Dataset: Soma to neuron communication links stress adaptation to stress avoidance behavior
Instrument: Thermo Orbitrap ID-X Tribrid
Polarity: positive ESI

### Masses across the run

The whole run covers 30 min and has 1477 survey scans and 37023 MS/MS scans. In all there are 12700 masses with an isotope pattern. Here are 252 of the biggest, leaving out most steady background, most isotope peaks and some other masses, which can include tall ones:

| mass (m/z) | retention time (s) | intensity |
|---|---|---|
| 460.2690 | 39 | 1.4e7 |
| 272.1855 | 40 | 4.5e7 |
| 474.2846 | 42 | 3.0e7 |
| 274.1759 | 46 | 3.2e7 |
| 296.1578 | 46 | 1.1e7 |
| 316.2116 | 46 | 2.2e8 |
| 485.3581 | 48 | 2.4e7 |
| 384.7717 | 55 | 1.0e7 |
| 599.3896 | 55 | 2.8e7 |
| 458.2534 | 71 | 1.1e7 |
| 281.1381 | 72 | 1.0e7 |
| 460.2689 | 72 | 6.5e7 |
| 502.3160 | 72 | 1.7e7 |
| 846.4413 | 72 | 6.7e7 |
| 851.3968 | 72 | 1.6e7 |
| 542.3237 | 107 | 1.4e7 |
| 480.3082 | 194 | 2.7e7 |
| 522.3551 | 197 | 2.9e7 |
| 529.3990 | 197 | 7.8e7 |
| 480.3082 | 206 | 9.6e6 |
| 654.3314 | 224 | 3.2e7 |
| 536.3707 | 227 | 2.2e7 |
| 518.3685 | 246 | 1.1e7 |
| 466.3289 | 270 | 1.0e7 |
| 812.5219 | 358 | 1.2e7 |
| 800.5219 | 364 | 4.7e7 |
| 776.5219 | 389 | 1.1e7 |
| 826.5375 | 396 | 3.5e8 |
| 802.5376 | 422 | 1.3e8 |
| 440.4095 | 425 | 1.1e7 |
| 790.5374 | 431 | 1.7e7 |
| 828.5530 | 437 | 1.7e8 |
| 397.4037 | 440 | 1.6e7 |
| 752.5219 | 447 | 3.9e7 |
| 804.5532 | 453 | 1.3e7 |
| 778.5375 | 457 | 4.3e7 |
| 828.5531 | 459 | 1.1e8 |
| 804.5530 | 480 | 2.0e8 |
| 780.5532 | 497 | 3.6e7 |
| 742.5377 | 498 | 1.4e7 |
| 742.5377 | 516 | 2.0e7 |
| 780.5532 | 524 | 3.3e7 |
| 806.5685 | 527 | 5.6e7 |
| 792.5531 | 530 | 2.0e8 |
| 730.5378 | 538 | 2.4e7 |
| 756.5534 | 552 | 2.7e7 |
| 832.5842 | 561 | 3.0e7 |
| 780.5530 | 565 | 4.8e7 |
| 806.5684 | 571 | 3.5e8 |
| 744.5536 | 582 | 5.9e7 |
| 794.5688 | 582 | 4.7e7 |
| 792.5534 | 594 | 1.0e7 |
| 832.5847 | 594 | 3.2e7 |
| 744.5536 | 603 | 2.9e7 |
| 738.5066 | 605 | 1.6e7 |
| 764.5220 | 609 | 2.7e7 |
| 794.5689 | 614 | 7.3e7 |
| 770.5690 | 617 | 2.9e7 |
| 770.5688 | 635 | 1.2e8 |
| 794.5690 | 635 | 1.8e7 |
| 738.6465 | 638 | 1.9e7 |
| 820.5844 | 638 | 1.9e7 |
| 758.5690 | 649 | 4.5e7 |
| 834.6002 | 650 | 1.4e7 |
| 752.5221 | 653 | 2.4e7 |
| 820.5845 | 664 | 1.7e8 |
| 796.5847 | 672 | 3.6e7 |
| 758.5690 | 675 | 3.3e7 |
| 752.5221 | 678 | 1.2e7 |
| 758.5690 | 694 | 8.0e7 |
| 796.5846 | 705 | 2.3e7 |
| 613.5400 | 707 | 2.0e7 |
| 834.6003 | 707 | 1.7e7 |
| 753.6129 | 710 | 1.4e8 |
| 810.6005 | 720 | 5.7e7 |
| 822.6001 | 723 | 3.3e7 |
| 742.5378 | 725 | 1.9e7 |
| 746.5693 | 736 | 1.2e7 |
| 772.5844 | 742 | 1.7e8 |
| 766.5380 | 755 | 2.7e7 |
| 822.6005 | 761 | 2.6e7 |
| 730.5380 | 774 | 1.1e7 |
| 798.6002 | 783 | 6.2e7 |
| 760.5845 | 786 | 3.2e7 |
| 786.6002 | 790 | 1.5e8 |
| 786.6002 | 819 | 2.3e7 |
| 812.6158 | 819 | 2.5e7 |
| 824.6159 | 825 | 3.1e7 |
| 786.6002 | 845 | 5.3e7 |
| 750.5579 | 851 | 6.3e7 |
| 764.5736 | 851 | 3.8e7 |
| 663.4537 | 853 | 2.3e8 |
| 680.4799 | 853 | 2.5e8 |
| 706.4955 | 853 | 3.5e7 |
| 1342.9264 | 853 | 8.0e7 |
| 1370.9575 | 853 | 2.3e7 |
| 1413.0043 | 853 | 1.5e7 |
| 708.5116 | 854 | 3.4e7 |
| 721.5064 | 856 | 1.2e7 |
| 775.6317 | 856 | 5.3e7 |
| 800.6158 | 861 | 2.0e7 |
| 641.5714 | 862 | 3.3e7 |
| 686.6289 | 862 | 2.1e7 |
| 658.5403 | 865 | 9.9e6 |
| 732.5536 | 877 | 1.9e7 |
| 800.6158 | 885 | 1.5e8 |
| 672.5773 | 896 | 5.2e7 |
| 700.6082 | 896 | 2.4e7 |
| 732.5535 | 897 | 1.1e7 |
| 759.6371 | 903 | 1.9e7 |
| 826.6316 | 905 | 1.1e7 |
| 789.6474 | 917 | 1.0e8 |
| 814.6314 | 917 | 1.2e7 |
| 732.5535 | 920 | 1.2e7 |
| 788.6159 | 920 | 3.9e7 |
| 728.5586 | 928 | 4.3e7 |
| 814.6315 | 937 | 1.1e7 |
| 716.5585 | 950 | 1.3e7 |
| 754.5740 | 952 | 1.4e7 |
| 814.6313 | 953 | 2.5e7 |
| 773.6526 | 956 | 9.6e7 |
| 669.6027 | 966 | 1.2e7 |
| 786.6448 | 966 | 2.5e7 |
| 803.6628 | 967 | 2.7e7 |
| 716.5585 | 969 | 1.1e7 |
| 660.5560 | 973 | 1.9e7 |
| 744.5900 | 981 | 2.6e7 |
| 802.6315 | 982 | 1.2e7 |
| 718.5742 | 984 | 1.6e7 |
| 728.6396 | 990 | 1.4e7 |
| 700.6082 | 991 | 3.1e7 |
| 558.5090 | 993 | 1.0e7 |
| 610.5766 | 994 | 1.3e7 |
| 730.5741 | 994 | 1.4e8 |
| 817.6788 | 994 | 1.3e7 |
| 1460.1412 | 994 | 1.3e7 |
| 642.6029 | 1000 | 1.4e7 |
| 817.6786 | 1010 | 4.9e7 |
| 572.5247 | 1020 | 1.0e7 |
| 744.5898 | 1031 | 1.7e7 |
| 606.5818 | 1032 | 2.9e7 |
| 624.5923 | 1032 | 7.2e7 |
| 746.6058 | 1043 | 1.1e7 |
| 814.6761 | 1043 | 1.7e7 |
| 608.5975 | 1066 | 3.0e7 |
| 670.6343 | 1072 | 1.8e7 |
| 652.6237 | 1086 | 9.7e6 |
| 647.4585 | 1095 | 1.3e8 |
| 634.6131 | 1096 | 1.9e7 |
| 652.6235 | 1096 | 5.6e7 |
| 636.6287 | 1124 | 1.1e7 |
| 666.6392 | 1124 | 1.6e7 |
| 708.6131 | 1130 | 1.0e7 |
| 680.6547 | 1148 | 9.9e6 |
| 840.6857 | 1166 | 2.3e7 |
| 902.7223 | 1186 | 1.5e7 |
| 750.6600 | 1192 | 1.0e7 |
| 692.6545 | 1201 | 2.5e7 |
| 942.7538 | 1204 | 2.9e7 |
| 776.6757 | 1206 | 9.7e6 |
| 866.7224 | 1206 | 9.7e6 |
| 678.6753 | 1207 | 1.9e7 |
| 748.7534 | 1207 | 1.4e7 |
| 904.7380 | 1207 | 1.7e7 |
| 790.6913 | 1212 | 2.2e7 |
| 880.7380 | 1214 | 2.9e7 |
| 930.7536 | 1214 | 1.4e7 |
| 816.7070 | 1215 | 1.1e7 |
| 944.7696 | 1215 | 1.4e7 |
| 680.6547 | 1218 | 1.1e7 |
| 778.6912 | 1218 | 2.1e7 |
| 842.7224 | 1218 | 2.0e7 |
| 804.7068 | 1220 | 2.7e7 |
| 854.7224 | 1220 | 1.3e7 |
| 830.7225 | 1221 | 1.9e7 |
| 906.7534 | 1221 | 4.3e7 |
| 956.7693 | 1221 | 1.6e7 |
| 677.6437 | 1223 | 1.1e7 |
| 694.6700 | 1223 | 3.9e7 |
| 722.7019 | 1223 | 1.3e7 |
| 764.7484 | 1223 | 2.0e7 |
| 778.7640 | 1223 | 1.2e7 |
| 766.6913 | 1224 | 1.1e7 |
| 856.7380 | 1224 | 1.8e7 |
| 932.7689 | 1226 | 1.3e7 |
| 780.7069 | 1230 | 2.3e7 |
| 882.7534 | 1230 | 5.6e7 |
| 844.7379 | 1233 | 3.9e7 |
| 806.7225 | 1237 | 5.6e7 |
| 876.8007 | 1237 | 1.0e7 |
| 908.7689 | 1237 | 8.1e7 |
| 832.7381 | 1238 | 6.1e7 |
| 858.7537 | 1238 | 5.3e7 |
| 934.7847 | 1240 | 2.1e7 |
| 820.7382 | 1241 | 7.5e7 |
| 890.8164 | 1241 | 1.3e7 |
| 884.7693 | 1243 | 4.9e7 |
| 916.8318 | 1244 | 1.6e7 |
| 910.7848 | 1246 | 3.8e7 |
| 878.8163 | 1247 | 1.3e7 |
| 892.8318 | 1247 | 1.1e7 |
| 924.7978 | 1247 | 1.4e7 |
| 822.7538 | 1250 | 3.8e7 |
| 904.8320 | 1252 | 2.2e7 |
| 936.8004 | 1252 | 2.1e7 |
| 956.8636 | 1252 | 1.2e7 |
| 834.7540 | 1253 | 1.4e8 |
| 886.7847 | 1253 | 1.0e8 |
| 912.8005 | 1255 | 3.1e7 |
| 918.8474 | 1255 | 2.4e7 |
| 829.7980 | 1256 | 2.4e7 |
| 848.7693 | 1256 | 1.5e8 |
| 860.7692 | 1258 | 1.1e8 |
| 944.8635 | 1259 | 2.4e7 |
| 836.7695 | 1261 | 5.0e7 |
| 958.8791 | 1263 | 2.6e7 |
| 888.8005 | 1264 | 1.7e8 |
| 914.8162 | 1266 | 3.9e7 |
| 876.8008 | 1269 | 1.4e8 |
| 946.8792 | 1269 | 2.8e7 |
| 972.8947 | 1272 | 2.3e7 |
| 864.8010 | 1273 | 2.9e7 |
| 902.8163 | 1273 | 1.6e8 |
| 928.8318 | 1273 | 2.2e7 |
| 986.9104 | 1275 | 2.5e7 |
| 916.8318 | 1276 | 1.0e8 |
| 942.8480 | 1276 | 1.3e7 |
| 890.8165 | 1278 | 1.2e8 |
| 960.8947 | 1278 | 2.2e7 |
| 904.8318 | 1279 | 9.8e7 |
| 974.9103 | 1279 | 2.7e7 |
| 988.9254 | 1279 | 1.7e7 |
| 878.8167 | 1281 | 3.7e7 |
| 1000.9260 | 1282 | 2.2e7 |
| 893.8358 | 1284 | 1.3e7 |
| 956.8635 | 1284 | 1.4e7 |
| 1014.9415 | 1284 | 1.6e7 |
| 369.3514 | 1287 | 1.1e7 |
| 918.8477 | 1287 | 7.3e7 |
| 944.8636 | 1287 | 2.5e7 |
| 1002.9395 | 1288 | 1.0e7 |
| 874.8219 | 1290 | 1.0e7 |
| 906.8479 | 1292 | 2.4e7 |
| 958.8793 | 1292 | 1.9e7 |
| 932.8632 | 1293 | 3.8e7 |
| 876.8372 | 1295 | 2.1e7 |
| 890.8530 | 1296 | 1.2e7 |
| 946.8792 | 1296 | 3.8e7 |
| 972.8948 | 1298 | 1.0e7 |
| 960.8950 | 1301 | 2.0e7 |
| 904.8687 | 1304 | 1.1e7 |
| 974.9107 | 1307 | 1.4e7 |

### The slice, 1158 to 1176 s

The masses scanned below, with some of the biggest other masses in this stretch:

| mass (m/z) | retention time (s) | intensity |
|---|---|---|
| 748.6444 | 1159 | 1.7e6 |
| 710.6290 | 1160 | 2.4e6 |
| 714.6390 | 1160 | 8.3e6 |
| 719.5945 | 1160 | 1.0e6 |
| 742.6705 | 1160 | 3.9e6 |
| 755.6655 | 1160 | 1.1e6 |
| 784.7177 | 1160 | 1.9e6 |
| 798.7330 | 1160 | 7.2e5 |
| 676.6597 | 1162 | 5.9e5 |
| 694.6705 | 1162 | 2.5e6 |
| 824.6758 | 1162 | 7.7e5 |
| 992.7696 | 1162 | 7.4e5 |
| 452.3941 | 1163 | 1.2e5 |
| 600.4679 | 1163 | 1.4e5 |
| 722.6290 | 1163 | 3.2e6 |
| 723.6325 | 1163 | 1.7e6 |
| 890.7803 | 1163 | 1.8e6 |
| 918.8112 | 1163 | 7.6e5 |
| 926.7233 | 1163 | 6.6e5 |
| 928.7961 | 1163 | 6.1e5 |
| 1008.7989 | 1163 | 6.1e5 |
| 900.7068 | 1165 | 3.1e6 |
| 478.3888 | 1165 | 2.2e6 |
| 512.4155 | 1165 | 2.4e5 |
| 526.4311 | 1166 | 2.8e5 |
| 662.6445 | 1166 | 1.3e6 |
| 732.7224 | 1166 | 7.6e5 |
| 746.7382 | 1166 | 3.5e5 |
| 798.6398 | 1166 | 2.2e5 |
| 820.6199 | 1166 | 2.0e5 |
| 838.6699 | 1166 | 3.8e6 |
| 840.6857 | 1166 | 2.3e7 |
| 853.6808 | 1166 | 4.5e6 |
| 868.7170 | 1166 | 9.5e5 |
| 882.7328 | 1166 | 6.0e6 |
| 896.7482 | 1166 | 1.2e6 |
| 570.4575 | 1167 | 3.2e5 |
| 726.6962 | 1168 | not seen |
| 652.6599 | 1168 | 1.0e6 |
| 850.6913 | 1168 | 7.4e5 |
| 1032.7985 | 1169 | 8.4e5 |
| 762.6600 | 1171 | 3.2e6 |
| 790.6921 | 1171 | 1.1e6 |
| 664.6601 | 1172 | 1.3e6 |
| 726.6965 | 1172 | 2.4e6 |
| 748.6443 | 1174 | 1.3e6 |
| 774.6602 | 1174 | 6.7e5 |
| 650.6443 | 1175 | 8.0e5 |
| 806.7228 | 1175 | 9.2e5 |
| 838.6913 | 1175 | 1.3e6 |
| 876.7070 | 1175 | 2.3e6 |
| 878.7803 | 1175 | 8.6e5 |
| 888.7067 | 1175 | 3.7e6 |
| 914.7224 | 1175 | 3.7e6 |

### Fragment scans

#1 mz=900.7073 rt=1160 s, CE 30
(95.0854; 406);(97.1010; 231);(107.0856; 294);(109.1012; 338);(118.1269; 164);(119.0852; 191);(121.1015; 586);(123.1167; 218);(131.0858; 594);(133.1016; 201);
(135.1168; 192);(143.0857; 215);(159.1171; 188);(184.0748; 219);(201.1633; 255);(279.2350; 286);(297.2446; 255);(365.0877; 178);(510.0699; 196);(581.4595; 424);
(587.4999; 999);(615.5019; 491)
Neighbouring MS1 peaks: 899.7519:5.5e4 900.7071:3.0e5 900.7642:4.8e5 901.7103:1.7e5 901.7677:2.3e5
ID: Ion formula probably C58H94NO6+. Estimated probability 0.82. The spectrum may be mixed.
Assigned peaks:
  95.0854 C7H11+
  97.1010 C7H13+
  107.0856 C8H11+
  109.1012 C8H13+
  119.0852 C9H11+
  121.1015 C9H13+
  123.1167 C9H15+
  131.0858 C10H11+
  133.1016 C10H13+
  135.1168 C10H15+
  143.0857 C11H11+
  159.1171 C12H15+
  184.0748 C12H10NO+
  201.1633 C15H21+
  297.2446 C21H31N+•
  581.4595 C41H59NO+•

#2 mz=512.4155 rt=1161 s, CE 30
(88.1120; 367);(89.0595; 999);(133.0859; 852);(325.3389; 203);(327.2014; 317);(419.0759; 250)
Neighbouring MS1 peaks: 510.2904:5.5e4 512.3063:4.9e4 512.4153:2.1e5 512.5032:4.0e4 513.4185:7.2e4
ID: The ion is C26H58NO8+. Estimated probability 0.99. Class: Organooxygen compounds.
Assigned peaks:
  89.0595 C4H9O2+
  133.0859 C6H13O3+
  327.2014 C14H31O8+ (loss of C12H27N)

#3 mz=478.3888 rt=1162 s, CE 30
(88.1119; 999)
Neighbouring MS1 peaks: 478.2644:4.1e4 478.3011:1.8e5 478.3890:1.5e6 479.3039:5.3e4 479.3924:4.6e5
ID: The ion is C29H52NO4+. Estimated probability 0.97.
Assigned peaks:
  88.1119 C5H14N+

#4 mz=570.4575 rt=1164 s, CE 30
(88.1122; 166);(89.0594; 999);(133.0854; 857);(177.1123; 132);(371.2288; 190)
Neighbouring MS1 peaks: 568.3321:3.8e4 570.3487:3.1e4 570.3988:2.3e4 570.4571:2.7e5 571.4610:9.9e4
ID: C29H64NO9+; most likely C29H60O9 as [M+NH4]+. No structure assigned. Estimated probability 0.95. Class: Organooxygen compounds.
Assigned peaks:
  89.0594 C4H9O2+
  133.0854 C6H13O3+
  177.1123 C8H17O4+
Chance of each structure for C29H60O9 [M+NH4]+:
  CCCCCCCCCCCC(C)OCCOCCOCCOCCOCCOCCOCCOCCO: 0.26
  CCCCCCCCCCCCCOCCOCCOCCOCCOCCOCCOCCOCCO: 0.14
  CCCCCCCCCCC(CC)OCCOCCOCCOCCOCCOCCOCCOCCO (in silico): 0.04
  CCCCCCC(CCCCCC)OCCOCCOCCOCCOCCOCCOCCOCCO (in silico): 0.03
  none of these: 0.53

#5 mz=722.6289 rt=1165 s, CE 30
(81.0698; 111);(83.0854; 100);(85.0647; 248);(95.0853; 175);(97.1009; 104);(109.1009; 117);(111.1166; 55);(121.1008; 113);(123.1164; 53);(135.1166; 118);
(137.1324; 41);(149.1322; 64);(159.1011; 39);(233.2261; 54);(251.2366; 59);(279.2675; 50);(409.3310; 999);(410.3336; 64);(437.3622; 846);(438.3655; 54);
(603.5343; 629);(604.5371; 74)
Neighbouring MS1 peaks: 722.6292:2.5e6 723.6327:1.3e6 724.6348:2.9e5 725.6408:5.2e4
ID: Ion formula probably C44H84NO6+.
Assigned peaks:
  81.0698 C6H9+
  83.0854 C6H11+
  85.0647 C5H9O+
  95.0853 C7H11+
  97.1009 C7H13+
  109.1009 C8H13+
  111.1166 C8H15+
  121.1008 C9H13+
  123.1164 C9H15+
  135.1166 C10H15+
  137.1324 C10H17+
  149.1322 C11H17+
  233.2261 C17H29+
  251.2366 C17H31O+
  279.2675 C19H35O+
  409.3310 C25H45O4+
  437.3622 C27H49O4+
  603.5343 C39H71O4+ (loss of C5H13NO2)

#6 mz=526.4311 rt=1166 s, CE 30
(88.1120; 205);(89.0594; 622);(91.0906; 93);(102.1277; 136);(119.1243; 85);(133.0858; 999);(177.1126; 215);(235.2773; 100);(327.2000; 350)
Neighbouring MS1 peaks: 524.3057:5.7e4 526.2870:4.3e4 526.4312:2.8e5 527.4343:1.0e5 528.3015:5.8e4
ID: The ion is C27H60NO8+. Estimated probability 0.99. Class: Organooxygen compounds.
Assigned peaks:
  327.2000 C14H31O8+ (loss of C13H29N)

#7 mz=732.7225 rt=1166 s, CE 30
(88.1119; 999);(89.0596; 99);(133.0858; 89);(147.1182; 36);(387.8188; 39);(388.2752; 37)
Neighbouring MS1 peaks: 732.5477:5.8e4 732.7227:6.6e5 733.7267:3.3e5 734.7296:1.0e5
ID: The ion is best explained as C48H94NO3+.

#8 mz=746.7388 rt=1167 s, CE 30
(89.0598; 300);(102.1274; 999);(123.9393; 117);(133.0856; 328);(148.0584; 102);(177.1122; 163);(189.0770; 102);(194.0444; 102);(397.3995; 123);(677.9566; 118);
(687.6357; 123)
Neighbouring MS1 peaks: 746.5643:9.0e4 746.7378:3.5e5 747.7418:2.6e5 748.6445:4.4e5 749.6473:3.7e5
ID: Low-mass fragments fit 133.0856 C6H13O3+, 102.1274 C6H16N+, 89.0598 C4H9O2+.

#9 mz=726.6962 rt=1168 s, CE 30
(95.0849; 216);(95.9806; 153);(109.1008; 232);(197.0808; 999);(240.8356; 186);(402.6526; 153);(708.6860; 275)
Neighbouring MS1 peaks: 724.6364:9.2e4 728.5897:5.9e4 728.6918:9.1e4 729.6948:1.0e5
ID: Ion formula probably C45H92NO5+.

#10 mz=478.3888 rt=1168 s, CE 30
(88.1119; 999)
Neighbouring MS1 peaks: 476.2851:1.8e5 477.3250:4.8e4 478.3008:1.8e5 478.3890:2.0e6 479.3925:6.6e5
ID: The ion is C29H52NO4+. Estimated probability 0.92. Class: Steroids and steroid derivatives.
Assigned peaks:
  88.1119 C5H14N+

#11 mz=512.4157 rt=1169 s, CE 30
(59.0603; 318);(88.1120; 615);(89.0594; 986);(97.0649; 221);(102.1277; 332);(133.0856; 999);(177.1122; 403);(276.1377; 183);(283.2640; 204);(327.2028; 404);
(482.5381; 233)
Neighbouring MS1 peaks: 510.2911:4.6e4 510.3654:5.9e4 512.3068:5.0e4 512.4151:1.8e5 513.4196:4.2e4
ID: The ion is C26H58NO8+. Estimated probability 0.99. Class: Organooxygen compounds.
Assigned peaks:
  89.0594 C4H9O2+
  97.0649 C6H9O+
  133.0856 C6H13O3+
  177.1122 C8H17O4+

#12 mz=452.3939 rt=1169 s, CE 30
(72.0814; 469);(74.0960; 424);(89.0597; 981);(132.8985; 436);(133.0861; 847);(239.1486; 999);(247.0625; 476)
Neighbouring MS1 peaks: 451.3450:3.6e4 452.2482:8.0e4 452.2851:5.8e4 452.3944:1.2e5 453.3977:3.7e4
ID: The ion is C24H54NO6+. Estimated probability 0.99.
Assigned peaks:
  239.1486 C10H23O6+

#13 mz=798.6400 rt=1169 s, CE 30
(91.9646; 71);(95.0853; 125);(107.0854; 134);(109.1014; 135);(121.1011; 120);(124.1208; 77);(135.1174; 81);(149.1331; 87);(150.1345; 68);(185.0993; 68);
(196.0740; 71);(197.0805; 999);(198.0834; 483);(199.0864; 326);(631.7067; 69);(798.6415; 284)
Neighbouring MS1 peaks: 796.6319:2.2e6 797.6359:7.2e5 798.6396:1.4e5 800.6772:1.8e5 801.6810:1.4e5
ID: Low-mass fragments fit 121.1011 C9H13+, 109.1014 C8H13+, 107.0854 C8H11+, 95.0853 C7H11+.

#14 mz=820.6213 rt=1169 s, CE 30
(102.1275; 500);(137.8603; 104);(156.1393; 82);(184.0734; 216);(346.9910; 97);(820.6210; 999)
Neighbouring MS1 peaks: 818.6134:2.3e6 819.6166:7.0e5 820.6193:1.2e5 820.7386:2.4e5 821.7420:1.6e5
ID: C48H87NO7P+; most likely C48H86NO7P as [M+H]+. No structure assigned. Estimated probability 0.72. Class: Glycerophospholipids. The spectrum may be mixed.
Assigned peaks:
  102.1275 C6H16N+
  184.0734 C5H15NO4P+
  820.6210 precursor

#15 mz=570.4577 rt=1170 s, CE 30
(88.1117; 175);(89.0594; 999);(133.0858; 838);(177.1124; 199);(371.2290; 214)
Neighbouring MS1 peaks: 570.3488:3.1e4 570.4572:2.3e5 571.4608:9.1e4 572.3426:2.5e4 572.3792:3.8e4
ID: C29H64NO9+; most likely C29H60O9 as [M+NH4]+. No structure assigned. Estimated probability 0.95. Class: Organooxygen compounds.
Assigned peaks:
  89.0594 C4H9O2+
  133.0858 C6H13O3+
  177.1124 C8H17O4+
Chance of each structure for C29H60O9 [M+NH4]+:
  CCCCCCCCCCCC(C)OCCOCCOCCOCCOCCOCCOCCOCCO: 0.26
  CCCCCCCCCCCCCOCCOCCOCCOCCOCCOCCOCCOCCO: 0.14
  CCCCCCCCCCC(CC)OCCOCCOCCOCCOCCOCCOCCOCCO (in silico): 0.04
  CCCCCCC(CCCCCC)OCCOCCOCCOCCOCCOCCOCCOCCO (in silico): 0.03
  none of these: 0.53

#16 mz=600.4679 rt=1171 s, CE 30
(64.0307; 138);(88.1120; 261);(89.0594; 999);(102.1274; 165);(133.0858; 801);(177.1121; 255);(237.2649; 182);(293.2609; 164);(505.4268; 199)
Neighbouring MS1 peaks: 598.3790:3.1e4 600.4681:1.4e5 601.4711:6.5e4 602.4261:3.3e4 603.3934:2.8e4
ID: The ion is C30H66NO10+. Estimated probability 0.99. Class: Organooxygen compounds.
Assigned peaks:
  64.0307 C5H4+•
  89.0594 C4H9O2+
  133.0858 C6H13O3+
  177.1121 C8H17O4+

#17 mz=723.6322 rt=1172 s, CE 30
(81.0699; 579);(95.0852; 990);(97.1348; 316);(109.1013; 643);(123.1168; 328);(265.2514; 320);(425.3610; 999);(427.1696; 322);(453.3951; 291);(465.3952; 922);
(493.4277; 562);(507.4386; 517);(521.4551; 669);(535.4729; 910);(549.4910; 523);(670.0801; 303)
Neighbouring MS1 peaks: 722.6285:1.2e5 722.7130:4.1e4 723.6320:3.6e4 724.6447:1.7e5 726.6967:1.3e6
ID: Ion formula probably C44H84NO6+.

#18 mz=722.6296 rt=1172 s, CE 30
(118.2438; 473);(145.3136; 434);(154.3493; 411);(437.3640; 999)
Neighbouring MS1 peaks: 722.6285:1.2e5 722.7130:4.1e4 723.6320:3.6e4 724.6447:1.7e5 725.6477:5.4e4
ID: The ion is C44H84NO6+. A better scan would help confirm this. Some main peaks are unassigned, so the spectrum may be mixed.

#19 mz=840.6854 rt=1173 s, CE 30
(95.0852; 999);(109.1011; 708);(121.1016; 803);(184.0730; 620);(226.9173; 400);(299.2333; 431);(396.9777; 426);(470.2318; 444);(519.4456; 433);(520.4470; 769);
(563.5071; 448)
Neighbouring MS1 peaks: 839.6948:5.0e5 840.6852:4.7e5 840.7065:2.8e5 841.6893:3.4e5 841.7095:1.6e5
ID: Level 4: C49H95NO7P+.
Assigned peaks:
  95.0852 C7H11+
  109.1011 C8H13+
  121.1016 C9H13+
  184.0730 C5H15NO4P+
  520.4470 C29H63NO4P+

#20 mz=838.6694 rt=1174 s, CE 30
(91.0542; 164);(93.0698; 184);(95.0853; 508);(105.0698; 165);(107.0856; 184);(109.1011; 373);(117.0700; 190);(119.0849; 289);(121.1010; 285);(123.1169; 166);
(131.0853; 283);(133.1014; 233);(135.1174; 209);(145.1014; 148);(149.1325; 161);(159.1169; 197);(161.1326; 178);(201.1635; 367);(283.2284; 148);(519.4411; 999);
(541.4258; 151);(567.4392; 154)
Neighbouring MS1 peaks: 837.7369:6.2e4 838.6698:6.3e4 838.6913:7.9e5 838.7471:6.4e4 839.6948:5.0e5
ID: Low-mass fragments fit 161.1326 C12H17+, 159.1169 C12H15+, 149.1325 C11H17+, 131.0853 C10H11+, 123.1169 C9H15+, 121.1010 C9H13+, 119.0849 C9H11+, 117.0700 C9H9+, 109.1011 C8H13+, 107.0856 C8H11+, 105.0698 C8H9+, 95.0853 C7H11+, 93.0698 C7H9+, 91.0542 C7H7+. The spectrum may be mixed.

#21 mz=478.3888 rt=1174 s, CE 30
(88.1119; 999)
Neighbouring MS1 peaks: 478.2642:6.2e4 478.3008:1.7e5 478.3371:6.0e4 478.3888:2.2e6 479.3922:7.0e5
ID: The ion is C29H52NO4+. Estimated probability 0.97.
Assigned peaks:
  88.1119 C5H14N+

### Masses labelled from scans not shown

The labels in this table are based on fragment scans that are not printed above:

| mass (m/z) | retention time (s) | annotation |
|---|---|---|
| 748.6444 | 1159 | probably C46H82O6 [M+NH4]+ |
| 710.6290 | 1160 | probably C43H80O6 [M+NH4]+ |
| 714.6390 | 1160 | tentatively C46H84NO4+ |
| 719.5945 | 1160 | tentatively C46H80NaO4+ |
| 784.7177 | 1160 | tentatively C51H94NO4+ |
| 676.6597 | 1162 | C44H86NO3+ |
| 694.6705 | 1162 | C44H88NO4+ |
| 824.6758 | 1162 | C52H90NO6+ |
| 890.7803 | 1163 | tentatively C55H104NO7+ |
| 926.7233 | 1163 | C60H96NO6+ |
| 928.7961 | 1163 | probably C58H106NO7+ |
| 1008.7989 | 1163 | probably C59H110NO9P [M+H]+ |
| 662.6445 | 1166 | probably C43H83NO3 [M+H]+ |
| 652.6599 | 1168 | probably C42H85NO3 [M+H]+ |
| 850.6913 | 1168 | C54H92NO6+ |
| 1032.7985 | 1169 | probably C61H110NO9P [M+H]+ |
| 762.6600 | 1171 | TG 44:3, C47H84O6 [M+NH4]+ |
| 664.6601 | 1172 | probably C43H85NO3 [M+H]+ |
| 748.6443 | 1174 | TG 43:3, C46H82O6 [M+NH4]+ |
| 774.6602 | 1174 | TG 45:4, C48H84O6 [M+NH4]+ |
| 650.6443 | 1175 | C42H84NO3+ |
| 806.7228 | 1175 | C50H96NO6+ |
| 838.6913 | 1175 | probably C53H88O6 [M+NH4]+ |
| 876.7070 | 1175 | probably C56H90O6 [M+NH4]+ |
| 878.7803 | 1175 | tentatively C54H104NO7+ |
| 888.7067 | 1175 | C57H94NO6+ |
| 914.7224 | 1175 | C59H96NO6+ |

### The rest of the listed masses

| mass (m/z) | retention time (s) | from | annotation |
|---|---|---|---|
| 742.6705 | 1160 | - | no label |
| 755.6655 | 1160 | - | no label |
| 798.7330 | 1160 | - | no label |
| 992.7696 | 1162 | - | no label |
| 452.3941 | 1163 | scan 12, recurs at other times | C24H54NO6+ (perhaps background, or a peak's tail) |
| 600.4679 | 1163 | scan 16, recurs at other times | C30H66NO10+ (perhaps background, or a peak's tail) |
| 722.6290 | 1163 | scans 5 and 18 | tentatively C44H84NO6+ |
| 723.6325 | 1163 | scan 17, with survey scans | probably an isotope peak of 722.6290 |
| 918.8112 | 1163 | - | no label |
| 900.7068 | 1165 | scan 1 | tentatively C58H94NO6+ (the spectrum may be mixed) |
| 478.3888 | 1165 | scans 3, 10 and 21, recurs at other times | C29H52NO4+ (perhaps background, or a peak's tail) |
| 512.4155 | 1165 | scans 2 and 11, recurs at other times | C26H58NO8+ (perhaps background, or a peak's tail) |
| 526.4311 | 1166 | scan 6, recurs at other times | C27H60NO8+ (perhaps background, or a peak's tail) |
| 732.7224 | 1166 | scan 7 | C48H94NO3+ |
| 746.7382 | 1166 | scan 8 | no label |
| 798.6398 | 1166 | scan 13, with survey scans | probably an isotope peak of 795.6284 |
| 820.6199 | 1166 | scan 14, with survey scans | probably an isotope peak of 817.6100, and not the ion that its scan alone suggests |
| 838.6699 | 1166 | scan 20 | no label |
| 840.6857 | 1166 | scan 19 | C49H95NO7P+ |
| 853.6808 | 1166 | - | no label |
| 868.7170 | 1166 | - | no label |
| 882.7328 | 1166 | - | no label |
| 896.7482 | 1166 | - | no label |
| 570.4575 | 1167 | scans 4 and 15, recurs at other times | probably C29H60O9 [M+NH4]+ (perhaps background, or a peak's tail) |
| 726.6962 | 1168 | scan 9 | tentatively C45H92NO5+ (not in the survey scan, so doubtful) |
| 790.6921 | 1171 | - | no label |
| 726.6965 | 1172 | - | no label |